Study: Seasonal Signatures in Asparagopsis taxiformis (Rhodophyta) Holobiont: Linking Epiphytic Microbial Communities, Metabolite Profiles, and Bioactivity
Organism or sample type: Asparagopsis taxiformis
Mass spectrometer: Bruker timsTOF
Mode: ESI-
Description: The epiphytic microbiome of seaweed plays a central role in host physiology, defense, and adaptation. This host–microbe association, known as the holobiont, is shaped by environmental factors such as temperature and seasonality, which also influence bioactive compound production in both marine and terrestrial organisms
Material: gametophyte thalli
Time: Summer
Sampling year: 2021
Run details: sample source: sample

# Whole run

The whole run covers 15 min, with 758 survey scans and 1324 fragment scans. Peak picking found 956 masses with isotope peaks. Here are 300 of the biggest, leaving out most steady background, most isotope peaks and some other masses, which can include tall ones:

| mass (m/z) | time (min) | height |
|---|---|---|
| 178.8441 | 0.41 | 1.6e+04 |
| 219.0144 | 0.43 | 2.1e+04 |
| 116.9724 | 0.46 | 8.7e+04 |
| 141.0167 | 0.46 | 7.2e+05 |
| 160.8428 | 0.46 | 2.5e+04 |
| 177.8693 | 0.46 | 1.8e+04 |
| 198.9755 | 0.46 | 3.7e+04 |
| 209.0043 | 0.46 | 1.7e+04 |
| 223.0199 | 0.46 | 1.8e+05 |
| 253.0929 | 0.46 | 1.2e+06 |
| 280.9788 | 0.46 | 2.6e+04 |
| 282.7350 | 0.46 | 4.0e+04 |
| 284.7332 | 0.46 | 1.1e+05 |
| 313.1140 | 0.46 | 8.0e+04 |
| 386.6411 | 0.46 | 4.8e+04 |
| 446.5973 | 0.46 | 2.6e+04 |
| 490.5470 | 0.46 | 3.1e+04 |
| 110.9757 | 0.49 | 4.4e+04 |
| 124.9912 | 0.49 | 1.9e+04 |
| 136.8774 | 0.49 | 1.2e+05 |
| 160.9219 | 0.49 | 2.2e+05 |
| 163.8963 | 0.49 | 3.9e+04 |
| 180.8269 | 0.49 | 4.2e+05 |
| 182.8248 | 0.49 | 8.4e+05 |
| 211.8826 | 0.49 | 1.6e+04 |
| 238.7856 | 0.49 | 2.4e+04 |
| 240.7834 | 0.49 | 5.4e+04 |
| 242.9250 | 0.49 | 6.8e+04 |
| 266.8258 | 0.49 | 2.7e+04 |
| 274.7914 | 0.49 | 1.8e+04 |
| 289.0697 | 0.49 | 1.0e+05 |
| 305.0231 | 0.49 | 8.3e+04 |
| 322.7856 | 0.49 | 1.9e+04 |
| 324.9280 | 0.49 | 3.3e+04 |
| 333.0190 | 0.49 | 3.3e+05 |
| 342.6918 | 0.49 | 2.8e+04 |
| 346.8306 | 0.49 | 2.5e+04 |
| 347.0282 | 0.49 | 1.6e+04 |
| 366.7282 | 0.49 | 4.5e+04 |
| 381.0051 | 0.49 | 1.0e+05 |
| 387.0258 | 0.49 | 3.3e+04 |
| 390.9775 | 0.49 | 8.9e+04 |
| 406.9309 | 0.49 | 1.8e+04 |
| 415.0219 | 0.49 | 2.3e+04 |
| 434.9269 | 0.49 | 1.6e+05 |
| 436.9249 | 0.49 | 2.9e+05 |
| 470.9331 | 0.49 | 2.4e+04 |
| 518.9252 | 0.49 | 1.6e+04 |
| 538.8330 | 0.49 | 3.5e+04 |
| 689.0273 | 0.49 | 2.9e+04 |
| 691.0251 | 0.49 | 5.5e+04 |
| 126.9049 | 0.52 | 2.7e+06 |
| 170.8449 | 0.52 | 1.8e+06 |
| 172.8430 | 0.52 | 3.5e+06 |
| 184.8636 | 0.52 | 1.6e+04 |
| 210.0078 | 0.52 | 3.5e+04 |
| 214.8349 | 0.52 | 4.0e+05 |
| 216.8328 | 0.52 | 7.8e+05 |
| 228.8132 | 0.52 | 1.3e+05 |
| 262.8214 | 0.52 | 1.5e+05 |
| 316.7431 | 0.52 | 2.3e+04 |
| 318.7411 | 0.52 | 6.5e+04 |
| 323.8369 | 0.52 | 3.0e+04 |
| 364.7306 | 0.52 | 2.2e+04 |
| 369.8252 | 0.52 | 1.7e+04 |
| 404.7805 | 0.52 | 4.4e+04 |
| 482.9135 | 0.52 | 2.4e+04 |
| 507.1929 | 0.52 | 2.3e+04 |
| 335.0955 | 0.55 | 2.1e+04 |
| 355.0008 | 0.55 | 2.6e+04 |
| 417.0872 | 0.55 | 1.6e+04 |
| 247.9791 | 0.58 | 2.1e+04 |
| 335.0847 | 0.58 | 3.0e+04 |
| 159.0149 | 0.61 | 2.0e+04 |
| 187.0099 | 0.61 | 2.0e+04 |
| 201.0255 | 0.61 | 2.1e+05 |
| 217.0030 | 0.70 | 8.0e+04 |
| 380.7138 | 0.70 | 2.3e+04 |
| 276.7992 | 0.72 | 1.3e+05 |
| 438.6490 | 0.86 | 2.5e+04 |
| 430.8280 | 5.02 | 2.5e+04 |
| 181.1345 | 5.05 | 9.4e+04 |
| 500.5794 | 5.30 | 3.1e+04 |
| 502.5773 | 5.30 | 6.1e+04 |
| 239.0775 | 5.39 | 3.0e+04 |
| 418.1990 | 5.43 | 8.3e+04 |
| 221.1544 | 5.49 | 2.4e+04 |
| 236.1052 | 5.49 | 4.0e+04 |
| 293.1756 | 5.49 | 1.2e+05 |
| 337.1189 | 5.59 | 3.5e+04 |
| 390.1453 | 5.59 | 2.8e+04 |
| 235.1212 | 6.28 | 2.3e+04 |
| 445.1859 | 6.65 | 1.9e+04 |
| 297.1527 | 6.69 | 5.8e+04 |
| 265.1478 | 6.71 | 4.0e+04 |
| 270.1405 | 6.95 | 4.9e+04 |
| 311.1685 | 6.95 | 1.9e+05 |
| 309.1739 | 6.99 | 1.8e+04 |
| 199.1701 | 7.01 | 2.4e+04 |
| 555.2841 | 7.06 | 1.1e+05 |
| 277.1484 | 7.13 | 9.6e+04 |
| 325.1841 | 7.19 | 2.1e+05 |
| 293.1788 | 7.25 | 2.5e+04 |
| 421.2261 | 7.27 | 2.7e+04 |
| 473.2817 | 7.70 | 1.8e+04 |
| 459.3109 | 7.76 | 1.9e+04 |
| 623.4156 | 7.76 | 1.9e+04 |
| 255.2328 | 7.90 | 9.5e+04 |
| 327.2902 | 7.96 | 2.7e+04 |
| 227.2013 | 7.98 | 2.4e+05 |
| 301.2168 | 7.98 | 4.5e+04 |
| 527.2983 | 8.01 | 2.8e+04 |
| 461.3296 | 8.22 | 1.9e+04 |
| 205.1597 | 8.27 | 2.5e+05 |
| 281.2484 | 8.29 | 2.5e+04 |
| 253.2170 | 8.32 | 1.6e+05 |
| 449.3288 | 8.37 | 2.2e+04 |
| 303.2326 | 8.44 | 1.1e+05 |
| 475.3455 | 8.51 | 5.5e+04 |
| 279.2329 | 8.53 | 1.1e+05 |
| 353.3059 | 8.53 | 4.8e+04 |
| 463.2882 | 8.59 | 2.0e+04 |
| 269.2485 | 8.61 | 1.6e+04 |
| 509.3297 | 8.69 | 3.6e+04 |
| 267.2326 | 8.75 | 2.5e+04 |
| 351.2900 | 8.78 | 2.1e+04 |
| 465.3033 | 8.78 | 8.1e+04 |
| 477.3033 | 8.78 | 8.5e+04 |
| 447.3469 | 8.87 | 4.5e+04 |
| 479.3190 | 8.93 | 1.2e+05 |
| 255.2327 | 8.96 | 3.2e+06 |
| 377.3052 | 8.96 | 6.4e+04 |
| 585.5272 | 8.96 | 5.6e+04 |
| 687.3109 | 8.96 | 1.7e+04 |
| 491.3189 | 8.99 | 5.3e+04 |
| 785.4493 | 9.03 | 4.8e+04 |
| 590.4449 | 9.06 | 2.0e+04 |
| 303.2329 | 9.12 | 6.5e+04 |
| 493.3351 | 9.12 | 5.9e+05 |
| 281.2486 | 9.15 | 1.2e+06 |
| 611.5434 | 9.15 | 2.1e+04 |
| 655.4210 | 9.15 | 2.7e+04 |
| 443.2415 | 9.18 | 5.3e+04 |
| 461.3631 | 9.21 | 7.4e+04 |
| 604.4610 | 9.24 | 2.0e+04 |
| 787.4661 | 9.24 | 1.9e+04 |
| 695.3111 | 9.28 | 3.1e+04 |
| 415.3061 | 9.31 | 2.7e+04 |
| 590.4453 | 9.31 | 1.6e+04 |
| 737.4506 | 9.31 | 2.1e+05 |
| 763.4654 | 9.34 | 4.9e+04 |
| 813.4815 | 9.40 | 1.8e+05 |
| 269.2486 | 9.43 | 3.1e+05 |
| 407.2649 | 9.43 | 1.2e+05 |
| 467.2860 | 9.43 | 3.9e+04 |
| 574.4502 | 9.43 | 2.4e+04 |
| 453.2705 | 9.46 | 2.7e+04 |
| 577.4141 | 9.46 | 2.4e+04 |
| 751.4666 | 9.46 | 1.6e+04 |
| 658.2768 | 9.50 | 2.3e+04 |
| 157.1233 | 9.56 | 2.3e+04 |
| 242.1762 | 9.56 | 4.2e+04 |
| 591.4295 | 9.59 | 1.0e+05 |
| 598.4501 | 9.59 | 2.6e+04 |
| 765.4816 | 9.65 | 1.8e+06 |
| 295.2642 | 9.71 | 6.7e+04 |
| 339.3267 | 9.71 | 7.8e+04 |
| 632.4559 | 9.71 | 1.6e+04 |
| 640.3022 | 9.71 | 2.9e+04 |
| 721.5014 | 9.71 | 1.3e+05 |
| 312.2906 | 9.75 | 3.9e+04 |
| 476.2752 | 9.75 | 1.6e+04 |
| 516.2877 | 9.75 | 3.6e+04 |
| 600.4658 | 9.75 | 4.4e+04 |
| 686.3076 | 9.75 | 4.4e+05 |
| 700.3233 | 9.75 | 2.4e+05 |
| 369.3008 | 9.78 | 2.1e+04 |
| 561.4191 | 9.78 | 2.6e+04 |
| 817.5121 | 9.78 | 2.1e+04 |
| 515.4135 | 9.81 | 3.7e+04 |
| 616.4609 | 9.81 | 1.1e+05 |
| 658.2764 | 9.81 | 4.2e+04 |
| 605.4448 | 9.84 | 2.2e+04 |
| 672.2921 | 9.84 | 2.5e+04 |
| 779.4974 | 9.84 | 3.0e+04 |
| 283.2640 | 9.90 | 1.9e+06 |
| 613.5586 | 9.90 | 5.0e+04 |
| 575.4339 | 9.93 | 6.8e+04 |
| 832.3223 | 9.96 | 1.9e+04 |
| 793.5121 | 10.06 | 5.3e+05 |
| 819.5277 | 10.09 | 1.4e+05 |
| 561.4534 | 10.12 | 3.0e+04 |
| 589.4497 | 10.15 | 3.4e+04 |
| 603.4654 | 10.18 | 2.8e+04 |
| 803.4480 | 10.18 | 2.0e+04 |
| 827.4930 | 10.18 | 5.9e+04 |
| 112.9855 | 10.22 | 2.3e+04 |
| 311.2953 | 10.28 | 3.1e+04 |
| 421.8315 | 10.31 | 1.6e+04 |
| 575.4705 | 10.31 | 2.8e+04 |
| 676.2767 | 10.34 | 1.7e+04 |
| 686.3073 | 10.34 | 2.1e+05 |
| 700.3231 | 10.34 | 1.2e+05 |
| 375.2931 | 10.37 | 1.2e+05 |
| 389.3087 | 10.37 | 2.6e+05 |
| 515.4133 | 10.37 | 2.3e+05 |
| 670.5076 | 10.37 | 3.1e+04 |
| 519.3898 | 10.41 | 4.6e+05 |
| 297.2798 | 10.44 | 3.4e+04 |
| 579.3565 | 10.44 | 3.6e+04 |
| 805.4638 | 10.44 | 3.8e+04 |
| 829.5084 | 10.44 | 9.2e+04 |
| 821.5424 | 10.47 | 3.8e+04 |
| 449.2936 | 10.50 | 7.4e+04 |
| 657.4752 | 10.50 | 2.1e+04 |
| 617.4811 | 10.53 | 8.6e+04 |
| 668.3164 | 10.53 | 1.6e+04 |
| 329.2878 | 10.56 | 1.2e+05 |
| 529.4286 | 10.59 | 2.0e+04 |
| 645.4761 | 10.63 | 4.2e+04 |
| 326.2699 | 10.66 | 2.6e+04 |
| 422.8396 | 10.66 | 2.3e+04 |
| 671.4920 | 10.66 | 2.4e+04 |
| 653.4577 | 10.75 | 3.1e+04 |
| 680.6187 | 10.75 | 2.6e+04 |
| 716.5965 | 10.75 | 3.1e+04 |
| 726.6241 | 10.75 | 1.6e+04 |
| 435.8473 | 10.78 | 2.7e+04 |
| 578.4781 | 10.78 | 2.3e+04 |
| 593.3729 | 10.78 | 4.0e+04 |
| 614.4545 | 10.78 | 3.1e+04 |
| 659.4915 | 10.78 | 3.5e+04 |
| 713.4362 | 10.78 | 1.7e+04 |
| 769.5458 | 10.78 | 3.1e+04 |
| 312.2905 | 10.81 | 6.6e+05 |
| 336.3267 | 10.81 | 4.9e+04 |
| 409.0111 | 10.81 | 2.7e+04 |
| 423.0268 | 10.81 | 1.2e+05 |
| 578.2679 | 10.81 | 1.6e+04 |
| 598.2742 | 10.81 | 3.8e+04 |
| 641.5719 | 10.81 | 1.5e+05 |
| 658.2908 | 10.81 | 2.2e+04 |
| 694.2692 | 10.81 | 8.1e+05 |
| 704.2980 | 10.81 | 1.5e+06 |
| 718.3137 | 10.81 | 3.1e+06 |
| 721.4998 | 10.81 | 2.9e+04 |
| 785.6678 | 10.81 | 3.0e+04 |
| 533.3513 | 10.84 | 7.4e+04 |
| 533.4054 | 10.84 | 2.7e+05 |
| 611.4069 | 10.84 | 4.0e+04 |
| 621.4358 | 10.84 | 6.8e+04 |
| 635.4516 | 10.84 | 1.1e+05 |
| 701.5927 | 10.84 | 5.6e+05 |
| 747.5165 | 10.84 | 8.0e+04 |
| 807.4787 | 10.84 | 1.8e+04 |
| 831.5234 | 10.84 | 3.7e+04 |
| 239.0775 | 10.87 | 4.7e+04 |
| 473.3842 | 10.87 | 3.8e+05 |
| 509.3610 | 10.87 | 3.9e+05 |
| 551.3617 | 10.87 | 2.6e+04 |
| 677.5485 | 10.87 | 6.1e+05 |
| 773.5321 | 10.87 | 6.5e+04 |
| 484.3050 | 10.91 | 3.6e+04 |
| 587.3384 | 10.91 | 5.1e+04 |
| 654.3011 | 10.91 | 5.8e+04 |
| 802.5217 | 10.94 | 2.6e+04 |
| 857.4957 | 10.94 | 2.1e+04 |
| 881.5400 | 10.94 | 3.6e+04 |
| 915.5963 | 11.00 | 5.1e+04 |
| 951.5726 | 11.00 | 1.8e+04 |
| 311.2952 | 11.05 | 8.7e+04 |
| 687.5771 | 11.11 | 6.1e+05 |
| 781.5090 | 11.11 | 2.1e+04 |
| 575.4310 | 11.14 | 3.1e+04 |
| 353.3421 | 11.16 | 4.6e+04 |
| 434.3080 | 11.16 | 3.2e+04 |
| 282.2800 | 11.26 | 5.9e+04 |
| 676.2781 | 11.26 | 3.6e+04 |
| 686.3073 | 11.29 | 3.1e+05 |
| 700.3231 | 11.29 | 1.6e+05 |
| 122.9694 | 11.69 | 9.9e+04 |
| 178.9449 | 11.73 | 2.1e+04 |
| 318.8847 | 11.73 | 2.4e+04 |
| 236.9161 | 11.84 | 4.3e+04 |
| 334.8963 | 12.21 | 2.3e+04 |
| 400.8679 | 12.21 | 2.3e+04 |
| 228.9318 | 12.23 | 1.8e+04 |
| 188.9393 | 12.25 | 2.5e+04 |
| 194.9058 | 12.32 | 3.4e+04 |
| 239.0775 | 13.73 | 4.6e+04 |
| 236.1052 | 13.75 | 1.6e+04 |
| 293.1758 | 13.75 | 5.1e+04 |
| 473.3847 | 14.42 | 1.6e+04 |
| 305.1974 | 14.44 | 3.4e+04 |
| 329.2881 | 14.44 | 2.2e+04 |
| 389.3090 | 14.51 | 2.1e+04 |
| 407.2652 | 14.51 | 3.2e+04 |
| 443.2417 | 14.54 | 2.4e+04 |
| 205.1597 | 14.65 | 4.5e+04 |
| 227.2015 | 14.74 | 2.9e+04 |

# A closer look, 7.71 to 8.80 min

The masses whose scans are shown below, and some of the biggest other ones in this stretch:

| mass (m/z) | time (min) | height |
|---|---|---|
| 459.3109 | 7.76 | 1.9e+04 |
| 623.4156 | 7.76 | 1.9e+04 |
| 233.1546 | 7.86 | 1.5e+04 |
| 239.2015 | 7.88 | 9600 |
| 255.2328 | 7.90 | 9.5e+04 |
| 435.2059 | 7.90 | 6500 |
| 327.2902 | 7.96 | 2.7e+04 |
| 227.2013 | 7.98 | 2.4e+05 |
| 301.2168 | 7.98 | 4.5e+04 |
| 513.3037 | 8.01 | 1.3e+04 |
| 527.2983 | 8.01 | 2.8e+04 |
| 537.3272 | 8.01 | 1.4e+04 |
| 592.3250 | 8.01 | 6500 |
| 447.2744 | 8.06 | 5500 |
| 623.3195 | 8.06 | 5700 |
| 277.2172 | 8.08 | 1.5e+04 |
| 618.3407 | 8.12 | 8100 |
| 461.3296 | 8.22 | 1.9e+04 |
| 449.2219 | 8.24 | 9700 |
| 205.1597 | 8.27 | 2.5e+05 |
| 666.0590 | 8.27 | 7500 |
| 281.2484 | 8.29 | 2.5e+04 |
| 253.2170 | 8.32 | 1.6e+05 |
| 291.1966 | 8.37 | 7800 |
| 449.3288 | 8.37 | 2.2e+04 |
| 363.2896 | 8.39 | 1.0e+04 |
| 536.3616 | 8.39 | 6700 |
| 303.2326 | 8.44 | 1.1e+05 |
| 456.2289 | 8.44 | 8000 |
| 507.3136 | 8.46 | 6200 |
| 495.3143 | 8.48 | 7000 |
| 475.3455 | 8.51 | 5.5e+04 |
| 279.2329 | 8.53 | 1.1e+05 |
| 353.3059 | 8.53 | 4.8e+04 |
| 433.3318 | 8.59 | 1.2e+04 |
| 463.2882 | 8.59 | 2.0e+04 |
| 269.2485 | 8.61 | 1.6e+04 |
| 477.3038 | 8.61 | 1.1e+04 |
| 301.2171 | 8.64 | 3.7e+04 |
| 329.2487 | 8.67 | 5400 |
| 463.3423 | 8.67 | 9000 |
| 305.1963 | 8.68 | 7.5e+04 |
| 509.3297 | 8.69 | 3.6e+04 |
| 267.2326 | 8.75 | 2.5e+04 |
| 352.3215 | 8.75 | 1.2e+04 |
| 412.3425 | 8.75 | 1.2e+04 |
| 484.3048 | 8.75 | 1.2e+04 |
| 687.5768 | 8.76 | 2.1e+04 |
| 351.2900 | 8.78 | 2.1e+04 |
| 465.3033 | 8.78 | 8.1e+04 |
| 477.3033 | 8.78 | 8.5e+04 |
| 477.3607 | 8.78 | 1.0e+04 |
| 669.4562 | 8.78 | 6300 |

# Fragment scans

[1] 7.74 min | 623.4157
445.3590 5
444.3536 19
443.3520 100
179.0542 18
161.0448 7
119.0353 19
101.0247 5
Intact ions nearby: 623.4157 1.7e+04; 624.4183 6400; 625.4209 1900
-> Neutral losses: C6H12O6 to 443.3520.

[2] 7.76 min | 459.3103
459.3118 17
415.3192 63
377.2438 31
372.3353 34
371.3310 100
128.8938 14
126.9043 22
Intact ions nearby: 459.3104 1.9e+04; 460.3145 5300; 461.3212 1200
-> Tentative composition C28H43O5-. A better scan would help confirm this.

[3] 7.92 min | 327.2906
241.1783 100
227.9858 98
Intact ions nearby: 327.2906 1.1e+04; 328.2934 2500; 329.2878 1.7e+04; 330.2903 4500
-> Composition C20H39O3-; not identified further. A better scan would help confirm this. Some main peaks are unassigned, so the spectrum may be mixed.

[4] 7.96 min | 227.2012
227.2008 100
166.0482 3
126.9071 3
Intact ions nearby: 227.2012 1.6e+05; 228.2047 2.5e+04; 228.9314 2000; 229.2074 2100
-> Composition C14H27O2-; not identified further. A better scan would help confirm this.

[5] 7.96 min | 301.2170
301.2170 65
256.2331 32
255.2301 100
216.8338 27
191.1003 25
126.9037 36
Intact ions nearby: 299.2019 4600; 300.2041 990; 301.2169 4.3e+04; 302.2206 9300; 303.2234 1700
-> Tentative composition C20H29O2-. A better scan would help confirm this. Some main peaks are unassigned, so the spectrum may be mixed.

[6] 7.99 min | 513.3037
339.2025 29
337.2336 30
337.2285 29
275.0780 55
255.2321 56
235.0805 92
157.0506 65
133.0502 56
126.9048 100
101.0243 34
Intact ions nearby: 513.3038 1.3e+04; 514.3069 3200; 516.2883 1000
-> Tentative composition C25H46NaO9-. This ion alone may not settle the call.
Fragment ions: 101.0243 C4H5O3-; 133.0502 C5H9O4-; 157.0506 C7H9O4-; 235.0805 C7H16NaO7-; 255.2321 C16H31O2-; 275.0780 C11H15O8-; 339.2025 C15H31O8- loss of C10H15NaO

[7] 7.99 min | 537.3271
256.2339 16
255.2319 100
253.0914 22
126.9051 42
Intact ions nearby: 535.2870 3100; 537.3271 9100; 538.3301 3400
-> Tentative composition C26H49O11-. This ion alone may not settle the call.

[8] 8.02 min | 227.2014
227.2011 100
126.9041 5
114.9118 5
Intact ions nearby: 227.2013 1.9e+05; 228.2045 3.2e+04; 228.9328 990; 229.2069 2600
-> Composition C14H27O2-; not identified further. A better scan would help confirm this.

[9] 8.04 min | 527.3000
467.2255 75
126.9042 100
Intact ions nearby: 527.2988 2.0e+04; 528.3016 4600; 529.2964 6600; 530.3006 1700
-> Elutes with scan 7, and together they fit one molecule, C25H48O9, as [M+HCOO]- there and [M+Cl]- here. So this ion is probably C25H48ClO9-.

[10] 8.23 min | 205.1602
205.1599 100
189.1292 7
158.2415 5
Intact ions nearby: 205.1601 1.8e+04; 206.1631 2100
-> Ion C14H21O-, likely [M-H]- of C14H22O; structure open. A better scan would help confirm this.
Fragment ions: 189.1292 C13H17O- loss of CH4; 205.1599 precursor
Possible structures for C14H22O [M-H]- (probability): 2,4-di-tert-Butylphenol, CC(C)(C)c1ccc(O)c(C(C)(C)C)c1: 0.39; 2,6-Di-tert-butylphenol, CC(C)(C)c1cccc(C(C)(C)C)c1O: 0.22; 2,5-Di-tert-butylphenol, CC(C)(C)c1ccc(C(C)(C)C)c(O)c1: 0.13; other: 0.26

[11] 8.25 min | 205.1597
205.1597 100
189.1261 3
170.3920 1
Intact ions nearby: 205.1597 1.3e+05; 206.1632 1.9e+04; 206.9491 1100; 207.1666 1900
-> Composition C14H21O-; not identified further. A better scan would help confirm this.

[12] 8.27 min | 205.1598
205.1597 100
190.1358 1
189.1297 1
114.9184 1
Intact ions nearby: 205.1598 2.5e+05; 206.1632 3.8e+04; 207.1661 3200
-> Composition C14H21O-; not identified further. A better scan would help confirm this.

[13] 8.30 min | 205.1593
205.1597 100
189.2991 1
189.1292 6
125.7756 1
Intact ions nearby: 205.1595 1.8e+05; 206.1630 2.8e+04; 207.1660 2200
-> Ion C14H21O-, likely [M-H]- of C14H22O; structure open. Class: Benzene and substituted derivatives. A better scan would help confirm this.
Fragment ions: 189.1292 C13H17O- loss of CH4; 205.1597 precursor
Possible structures for C14H22O [M-H]- (probability): 2,4-di-tert-Butylphenol, CC(C)(C)c1ccc(O)c(C(C)(C)C)c1: 0.30; 2,6-Di-tert-butylphenol, CC(C)(C)c1cccc(C(C)(C)C)c1O: 0.17; 2,5-Di-tert-butylphenol, CC(C)(C)c1ccc(C(C)(C)C)c(O)c1: 0.15; 3,5-Di-tert-butylphenol, CC(C)(C)c1cc(O)cc(C(C)(C)C)c1: 0.07; 3,4-ditert-butylphenol, CC(C)(C)c1ccc(O)cc1C(C)(C)C: 0.03; other: 0.28

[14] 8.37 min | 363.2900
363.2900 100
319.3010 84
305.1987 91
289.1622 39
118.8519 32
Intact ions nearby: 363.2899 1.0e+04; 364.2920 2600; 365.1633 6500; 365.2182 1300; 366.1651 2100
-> Tentative composition C23H39O3-.

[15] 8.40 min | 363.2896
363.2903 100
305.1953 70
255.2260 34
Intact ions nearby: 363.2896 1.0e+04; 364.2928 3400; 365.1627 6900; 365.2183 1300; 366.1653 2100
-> Tentative composition C21H40NaO3-. This ion alone may not settle the call. Some main peaks are unassigned, so the spectrum may be mixed.

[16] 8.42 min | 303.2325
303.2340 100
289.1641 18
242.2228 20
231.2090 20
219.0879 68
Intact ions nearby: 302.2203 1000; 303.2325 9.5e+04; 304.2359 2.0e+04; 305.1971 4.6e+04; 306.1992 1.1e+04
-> Tentative composition C20H31O2-.

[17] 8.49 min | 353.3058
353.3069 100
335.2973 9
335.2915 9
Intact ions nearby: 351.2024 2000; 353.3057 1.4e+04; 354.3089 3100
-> Composition C22H41O3-; not identified further.

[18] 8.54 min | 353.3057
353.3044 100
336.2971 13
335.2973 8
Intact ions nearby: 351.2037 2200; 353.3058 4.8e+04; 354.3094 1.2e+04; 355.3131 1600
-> Ion C22H41O3-, likely [M-H]- of C22H42O3; structure open.

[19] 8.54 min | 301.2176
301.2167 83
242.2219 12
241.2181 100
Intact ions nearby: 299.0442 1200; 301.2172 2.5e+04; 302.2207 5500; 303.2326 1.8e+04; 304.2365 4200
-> Ion C20H29O2-, likely [M-H]- of C20H30O2; structure open.

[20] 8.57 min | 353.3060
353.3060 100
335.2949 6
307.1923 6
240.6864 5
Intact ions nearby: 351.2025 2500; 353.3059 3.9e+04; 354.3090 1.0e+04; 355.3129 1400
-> Tentative composition C22H41O3-.

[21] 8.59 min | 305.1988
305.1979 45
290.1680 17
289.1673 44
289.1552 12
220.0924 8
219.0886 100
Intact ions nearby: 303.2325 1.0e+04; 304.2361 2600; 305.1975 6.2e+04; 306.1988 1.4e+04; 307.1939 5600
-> Formula candidates: C16H25N4O2- 0.31.

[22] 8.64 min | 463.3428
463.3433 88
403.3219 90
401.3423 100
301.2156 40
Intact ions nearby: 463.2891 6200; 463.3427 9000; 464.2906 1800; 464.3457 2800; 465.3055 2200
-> Composition C28H47O5-; not identified further.
Fragment ions: 401.3423 C27H45O2- loss of CH2O3; 403.3219 C26H43O3- loss of C2H4O2; 463.3433 precursor

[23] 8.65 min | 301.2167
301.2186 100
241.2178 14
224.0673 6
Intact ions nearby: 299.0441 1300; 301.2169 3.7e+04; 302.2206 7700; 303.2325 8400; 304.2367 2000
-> Composition C20H29O2-; not identified further. A better scan would help confirm this.

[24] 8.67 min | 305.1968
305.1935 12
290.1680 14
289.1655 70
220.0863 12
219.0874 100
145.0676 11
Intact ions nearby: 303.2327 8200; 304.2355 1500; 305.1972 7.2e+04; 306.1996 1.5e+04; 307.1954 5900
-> Tentative composition C15H29O6-. A better scan would help confirm this.
Fragment ions: 219.0874 C9H15O6- loss of C6H14; 289.1655 C14H25O6- loss of CH4; 305.1935 precursor

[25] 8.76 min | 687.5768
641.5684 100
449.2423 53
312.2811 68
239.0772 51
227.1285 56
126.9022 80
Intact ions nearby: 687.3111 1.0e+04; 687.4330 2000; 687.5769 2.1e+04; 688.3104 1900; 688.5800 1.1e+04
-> Tentative composition C40H79O8-. A better scan would help confirm this.

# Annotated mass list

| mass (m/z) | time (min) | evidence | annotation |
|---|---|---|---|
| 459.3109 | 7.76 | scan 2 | tentatively C28H43O5- |
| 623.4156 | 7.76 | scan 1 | unknown |
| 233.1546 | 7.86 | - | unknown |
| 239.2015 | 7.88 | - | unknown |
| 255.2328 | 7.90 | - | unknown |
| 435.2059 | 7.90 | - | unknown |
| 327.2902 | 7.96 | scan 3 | probably C20H39O3- (the spectrum may be mixed) |
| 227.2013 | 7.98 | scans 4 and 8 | probably C14H27O2- |
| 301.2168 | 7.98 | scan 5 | tentatively C20H29O2- (the spectrum may be mixed) |
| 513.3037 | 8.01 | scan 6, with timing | probably [M+Na-2H]- of the molecule that gives 527.2983 (C25H48O9) |
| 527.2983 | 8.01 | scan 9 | probably C25H48ClO9- (the spectrum may be mixed), which with 537.3272 and 513.3037 fits [M+Cl]- of C25H48O9 |
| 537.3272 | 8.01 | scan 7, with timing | probably [M+HCOO]- of the molecule that gives 527.2983 (C25H48O9) |
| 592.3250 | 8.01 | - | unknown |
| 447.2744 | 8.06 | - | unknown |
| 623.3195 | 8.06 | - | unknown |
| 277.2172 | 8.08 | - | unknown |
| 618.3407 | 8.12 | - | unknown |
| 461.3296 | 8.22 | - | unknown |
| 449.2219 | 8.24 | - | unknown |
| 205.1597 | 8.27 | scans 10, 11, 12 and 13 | probably C14H22O [M-H]- |
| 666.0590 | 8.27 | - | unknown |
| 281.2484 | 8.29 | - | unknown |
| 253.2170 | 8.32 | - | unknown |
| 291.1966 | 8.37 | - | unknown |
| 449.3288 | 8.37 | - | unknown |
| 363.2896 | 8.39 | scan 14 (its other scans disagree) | tentatively C23H39O3- |
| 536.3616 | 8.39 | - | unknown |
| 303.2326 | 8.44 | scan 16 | tentatively C20H31O2- |
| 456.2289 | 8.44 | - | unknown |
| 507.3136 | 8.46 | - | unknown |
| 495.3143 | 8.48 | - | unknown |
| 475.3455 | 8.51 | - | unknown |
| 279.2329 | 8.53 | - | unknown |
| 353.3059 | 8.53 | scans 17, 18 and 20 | probably C22H42O3 [M-H]- |
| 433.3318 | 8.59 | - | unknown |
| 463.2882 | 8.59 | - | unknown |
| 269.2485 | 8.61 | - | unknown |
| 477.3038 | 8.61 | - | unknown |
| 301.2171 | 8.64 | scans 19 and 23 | probably C20H30O2 [M-H]- |
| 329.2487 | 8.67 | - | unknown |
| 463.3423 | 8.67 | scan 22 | C28H47O5- |
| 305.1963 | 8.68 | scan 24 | tentatively C15H29O6- |
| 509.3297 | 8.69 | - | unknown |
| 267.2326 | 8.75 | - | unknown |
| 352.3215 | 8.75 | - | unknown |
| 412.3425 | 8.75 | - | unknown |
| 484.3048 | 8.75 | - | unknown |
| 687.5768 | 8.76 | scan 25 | tentatively C40H79O8- |
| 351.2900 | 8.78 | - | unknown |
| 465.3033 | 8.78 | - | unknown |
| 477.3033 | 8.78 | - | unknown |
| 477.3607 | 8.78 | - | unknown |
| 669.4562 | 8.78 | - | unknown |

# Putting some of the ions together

- At 8.01 min, 3 masses probably come from one molecule, C25H48O9: 527.2983 [M+Cl]-, 537.3272 [M+HCOO]- and 513.3037 [M+Na-2H]-.